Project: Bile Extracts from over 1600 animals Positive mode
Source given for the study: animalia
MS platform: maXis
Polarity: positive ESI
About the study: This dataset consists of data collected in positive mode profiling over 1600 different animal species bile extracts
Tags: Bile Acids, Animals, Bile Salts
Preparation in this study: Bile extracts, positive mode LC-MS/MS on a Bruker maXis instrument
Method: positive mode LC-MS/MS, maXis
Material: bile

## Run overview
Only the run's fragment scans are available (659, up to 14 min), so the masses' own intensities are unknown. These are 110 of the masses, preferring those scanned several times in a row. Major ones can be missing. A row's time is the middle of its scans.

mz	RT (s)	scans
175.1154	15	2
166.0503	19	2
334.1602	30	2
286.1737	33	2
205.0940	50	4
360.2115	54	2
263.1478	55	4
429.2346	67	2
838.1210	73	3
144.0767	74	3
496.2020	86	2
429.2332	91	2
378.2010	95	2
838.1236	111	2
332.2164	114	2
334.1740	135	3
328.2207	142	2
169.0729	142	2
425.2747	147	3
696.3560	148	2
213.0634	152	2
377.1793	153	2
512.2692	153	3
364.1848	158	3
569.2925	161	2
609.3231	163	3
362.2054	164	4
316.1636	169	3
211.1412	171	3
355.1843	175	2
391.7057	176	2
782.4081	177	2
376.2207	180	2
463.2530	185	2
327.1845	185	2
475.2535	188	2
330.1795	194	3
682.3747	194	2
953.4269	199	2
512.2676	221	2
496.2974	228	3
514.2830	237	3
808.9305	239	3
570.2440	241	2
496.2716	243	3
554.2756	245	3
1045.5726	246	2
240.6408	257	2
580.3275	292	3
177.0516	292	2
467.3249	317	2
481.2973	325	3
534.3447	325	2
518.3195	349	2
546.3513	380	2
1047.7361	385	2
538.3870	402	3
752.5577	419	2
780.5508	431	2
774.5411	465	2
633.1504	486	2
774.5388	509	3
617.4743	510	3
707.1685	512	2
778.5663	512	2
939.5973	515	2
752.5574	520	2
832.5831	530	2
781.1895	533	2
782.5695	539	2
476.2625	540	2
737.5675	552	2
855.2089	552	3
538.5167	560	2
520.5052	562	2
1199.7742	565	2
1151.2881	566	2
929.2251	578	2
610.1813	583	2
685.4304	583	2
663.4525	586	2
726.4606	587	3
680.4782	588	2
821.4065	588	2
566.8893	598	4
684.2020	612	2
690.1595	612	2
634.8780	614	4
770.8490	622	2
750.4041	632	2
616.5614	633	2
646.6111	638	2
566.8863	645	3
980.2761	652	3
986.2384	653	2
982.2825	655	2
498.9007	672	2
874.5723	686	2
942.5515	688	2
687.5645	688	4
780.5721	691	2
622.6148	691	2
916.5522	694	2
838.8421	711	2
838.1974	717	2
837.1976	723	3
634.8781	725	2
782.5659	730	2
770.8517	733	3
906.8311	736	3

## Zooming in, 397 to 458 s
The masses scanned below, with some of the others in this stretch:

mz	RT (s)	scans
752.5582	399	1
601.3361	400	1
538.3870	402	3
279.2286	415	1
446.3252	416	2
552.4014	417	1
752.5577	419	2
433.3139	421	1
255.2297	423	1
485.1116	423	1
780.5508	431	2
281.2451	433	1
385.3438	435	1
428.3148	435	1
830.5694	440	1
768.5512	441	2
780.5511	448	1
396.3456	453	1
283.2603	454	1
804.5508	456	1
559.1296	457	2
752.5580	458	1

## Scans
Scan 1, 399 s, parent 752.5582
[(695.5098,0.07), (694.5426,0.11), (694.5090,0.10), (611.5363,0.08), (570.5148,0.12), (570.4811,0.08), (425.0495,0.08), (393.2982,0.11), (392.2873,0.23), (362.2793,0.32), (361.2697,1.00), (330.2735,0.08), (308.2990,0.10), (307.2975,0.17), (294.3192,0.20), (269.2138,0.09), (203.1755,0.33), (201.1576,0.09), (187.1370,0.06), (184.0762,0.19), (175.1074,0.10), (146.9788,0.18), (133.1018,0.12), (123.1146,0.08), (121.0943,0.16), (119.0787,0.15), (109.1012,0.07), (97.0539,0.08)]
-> The ion is C43H79NO7P+. Estimated probability 0.99. Likely class: Glycerophospholipids.
Assigned peaks:
- 694.5090 C40H73NO6P+
- 611.5363 C41H71O3+
- 393.2982 C24H41O4+
- 392.2873 C20H43NO4P+
- 362.2793 C19H41NO3P+
- 361.2697 C23H37O3+
- 307.2975 C21H39O+
- 184.0762 C12H10NO+
- 133.1018 C10H13+
- 109.1012 C8H13+

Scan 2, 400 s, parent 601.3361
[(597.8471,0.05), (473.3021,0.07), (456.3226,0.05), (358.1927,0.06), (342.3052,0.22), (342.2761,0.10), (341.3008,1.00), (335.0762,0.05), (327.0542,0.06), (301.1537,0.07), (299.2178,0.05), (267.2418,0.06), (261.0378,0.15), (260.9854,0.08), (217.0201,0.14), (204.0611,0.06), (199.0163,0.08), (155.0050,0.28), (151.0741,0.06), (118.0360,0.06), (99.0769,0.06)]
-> Likely the lipid LPI 18:0 (C27H53O12P, [M+H]+). Estimated probability 0.71.
Assigned peaks:
- 473.3021 C25H46O6P+
- 341.3008 C21H41O3+
- 335.0762 C9H20O11P+
- 301.1537 C15H26O4P+
- 299.2178 C17H31O4+
- 151.0741 C9H11O2+

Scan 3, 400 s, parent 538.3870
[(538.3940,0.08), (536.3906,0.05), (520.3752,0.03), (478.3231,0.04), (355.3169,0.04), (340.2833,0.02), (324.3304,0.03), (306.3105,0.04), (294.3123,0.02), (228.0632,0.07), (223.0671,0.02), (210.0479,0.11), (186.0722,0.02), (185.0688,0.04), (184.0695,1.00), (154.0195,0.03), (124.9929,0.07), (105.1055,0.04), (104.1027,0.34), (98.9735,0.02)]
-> Ion formula probably C27H57NO7P+. A better scan would help confirm this.

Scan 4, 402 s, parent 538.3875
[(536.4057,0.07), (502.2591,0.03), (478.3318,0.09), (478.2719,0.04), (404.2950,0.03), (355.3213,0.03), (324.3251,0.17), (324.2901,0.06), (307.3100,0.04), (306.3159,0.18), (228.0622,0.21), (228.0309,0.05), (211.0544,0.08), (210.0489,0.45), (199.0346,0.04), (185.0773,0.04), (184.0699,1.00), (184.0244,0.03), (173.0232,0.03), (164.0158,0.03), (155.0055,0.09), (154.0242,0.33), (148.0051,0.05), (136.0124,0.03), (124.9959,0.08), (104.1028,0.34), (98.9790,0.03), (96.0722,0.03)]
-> C27H57NO7P+; most likely C27H56NO7P as [M+H]+. No structure assigned.

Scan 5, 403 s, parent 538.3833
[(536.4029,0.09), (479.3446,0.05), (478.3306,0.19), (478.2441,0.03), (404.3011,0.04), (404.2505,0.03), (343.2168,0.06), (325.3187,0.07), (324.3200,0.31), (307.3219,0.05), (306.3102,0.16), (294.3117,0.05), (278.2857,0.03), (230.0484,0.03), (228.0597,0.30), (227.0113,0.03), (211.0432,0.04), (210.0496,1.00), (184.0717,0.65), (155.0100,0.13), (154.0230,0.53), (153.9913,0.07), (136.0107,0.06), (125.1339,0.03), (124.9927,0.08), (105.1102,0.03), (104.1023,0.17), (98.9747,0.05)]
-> Ion formula probably C27H57NO7P+. A better scan would help confirm this. Much of the strong signal is not assigned to this ion.

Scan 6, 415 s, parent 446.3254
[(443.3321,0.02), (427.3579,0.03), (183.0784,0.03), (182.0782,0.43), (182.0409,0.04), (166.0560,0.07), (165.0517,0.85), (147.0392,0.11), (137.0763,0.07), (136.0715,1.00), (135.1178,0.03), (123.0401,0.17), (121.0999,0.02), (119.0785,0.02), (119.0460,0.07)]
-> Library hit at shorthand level: FA 18:1 amide of tyrosine | C27H43NO4 | [M+H]+. Class: N-acyl amide.
Assigned peaks:
- 183.0784 C13H11O+
- 135.1178 C10H15+
- 121.0999 C9H13+

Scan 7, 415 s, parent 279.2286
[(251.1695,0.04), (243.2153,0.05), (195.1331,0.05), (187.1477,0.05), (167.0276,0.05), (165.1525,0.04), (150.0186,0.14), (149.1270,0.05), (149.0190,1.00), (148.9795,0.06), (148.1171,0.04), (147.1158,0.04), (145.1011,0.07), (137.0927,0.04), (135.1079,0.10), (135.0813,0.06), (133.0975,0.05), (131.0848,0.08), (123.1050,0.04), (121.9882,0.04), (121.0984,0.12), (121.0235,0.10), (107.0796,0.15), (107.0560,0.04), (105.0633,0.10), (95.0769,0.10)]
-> Ion formula probably C18H31O2+. A better scan would help confirm this. Much of the strong signal is not assigned to this ion.

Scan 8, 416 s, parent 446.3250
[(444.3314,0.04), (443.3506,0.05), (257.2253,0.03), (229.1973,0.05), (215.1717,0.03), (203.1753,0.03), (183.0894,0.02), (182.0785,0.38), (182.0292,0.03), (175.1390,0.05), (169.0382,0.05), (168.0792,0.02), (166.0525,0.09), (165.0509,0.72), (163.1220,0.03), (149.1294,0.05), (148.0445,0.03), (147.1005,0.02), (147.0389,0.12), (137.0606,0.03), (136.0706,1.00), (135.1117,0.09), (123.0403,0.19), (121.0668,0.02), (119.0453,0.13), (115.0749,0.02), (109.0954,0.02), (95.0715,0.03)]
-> Ion formula probably C27H44NO4+. A better scan would help confirm this. Much of the strong signal is not assigned to this ion.

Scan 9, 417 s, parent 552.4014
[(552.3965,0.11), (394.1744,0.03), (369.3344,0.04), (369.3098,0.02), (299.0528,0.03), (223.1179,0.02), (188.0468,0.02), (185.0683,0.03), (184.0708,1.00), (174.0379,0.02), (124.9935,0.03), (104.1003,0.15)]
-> The ion is C28H59NO7P+. Estimated probability 0.96. Likely class: Glycerophospholipids. A better scan would help confirm this.

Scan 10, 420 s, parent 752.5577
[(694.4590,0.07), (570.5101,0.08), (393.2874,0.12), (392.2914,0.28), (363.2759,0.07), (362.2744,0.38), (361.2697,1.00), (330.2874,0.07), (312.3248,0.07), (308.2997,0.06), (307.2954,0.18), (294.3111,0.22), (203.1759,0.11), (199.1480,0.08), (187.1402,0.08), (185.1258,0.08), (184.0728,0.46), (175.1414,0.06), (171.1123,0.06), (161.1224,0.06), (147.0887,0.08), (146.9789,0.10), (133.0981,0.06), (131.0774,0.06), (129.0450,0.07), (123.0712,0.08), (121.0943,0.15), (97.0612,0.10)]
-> The ion is C43H79NO7P+. Estimated probability 0.99. Likely class: Glycerophospholipids.
Assigned peaks:
- 361.2697 C23H37O3+
- 312.3248 C20H42NO+
- 307.2954 C21H39O+
- 199.1480 C15H19+
- 184.0728 C5H15NO4P+

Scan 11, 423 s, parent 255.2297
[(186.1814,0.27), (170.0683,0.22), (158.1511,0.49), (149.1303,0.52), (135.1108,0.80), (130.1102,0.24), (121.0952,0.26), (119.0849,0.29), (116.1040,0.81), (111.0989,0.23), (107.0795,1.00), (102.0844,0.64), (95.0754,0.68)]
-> Ion formula probably C16H31O2+. A better scan would help confirm this. Much of the strong signal is not assigned to this ion.

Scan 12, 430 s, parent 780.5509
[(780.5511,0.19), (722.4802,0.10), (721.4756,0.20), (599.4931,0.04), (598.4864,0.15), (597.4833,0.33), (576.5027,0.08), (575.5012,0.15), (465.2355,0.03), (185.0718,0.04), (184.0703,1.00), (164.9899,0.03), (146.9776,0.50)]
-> Ion formula probably C42H80NNaO8P+. Estimated probability 0.62. Likely class: Glycerophospholipids.
Assigned peaks:
- 721.4756 C39H71NaO8P+

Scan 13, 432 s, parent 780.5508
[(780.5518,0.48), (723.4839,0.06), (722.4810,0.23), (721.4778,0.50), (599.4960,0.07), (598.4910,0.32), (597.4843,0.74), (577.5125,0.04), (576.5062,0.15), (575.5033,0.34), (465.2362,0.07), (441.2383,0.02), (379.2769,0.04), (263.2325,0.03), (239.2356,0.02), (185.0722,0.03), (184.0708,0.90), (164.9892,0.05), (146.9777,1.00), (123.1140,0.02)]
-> The ion is C42H80NNaO8P+. Estimated probability 0.98. Likely class: Glycerophospholipids.
Assigned peaks:
- 780.5518 C42H80NNaO8P+ precursor
- 721.4778 C39H71NaO8P+
- 465.2362 C23H39NaO6P+

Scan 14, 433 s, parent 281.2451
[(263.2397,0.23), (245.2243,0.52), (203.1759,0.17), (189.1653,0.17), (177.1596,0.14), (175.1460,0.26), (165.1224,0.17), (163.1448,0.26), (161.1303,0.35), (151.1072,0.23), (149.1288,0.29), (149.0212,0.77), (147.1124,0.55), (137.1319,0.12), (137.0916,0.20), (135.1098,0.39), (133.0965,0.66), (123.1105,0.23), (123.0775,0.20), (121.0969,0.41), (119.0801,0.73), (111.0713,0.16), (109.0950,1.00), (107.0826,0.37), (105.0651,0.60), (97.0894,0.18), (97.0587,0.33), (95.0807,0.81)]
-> Ion formula probably C18H33O2+. Much of the strong signal is not assigned to this ion.

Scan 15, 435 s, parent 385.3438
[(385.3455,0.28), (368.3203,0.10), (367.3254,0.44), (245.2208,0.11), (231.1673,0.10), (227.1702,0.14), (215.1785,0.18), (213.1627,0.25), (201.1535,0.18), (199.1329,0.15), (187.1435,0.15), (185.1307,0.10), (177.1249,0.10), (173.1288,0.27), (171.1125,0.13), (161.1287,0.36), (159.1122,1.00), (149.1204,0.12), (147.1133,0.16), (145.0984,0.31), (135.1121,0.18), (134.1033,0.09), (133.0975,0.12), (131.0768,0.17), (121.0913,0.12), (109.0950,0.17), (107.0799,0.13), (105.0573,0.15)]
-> Ion formula probably C27H45O+. Much of the strong signal is not assigned to this ion.

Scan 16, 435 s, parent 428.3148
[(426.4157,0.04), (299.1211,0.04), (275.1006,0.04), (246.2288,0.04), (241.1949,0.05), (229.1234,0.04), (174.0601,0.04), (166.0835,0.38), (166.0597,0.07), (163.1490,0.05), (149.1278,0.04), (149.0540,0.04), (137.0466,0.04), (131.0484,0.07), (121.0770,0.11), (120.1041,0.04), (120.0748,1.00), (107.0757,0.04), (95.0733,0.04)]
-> The ion is C27H42NO3+. A better scan would help confirm this. Much of the strong signal is not assigned to this ion.

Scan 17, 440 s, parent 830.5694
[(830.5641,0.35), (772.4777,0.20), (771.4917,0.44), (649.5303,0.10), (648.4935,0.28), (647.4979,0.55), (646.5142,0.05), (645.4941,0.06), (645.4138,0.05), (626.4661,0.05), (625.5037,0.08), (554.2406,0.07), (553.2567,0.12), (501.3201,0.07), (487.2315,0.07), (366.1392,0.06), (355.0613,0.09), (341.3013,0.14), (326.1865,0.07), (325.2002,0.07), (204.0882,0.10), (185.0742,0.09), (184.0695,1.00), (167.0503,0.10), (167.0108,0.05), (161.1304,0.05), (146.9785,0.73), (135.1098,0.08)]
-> Ion formula probably C46H82NNaO8P+. Estimated probability 0.85. Likely class: Glycerophospholipids. A better scan would help confirm this.
Assigned peaks:
- 830.5641 C46H82NNaO8P+ precursor
- 771.4917 C43H73NaO8P+
- 341.3013 C21H41O3+
- 167.0503 C12H7O+

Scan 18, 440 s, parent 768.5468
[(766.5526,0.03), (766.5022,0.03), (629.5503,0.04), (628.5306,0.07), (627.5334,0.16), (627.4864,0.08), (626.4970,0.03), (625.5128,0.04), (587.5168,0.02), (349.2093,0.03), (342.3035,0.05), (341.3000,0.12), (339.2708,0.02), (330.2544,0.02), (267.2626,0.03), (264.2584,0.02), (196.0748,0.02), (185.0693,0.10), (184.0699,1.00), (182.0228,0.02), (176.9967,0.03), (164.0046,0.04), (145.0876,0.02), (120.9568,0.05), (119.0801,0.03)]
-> Ion formula probably C43H79NO8P+.

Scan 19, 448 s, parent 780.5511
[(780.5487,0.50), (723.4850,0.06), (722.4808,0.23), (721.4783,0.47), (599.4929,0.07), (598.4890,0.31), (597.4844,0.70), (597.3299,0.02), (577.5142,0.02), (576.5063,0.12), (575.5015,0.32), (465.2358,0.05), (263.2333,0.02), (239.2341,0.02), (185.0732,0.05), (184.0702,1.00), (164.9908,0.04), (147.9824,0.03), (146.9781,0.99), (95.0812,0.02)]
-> Ion formula probably C42H80NNaO8P+. Estimated probability 0.62. Likely class: Glycerophospholipids.
Assigned peaks:
- 780.5487 C42H80NNaO8P+ precursor
- 721.4783 C39H71NaO8P+
- 465.2358 C23H39NaO6P+
- 164.9908 C2H7NaO5P+

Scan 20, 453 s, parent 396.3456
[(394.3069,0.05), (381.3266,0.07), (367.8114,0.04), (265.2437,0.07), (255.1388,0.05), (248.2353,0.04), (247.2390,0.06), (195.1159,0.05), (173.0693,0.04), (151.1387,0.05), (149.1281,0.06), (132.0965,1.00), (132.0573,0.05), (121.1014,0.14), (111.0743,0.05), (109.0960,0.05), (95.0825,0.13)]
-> Ion formula probably C24H46NO3+. Much of the strong signal is not assigned to this ion.

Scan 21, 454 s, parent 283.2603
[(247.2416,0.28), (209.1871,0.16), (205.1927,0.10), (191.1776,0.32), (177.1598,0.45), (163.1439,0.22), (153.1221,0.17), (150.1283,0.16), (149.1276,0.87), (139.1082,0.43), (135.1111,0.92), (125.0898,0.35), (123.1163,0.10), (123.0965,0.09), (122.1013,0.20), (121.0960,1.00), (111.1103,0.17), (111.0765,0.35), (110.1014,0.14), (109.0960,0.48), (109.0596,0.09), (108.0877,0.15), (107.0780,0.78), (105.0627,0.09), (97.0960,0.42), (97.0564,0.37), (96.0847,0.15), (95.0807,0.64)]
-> Ion formula probably C18H35O2+. A better scan would help confirm this. Much of the strong signal is not assigned to this ion.

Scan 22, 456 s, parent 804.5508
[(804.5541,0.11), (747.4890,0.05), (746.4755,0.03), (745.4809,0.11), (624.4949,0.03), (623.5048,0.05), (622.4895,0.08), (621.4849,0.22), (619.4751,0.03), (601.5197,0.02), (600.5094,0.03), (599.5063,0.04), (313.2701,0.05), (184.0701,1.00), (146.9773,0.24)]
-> The ion is C46H79NO8P+.

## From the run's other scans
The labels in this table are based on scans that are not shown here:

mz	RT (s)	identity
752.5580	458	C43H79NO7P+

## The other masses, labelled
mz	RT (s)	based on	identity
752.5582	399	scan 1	C43H79NO7P+
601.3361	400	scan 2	likely LPI 18:0, C27H53O12P [M+H]+
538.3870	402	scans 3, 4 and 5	probably C27H56NO7P [M+H]+
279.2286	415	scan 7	tentatively C18H31O2+ (the spectrum may be mixed)
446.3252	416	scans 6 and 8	putatively FA 18:1 amide of tyrosine, C27H43NO4 [M+H]+
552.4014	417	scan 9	probably C28H59NO7P+
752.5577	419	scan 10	C43H79NO7P+
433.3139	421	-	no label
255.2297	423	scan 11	tentatively C16H31O2+ (the spectrum may be mixed)
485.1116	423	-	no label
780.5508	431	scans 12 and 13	tentatively C42H80NNaO8P+
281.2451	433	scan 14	tentatively C18H33O2+ (the spectrum may be mixed)
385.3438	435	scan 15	tentatively C27H45O+ (the spectrum may be mixed)
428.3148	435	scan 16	probably C27H42NO3+ (the spectrum may be mixed)
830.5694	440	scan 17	tentatively C46H82NNaO8P+
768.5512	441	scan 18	tentatively C43H79NO8P+
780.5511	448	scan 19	tentatively C42H80NNaO8P+
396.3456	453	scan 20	tentatively C24H46NO3+ (the spectrum may be mixed)
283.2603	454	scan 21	tentatively C18H35O2+ (the spectrum may be mixed)
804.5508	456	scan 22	probably C46H79NO8P+
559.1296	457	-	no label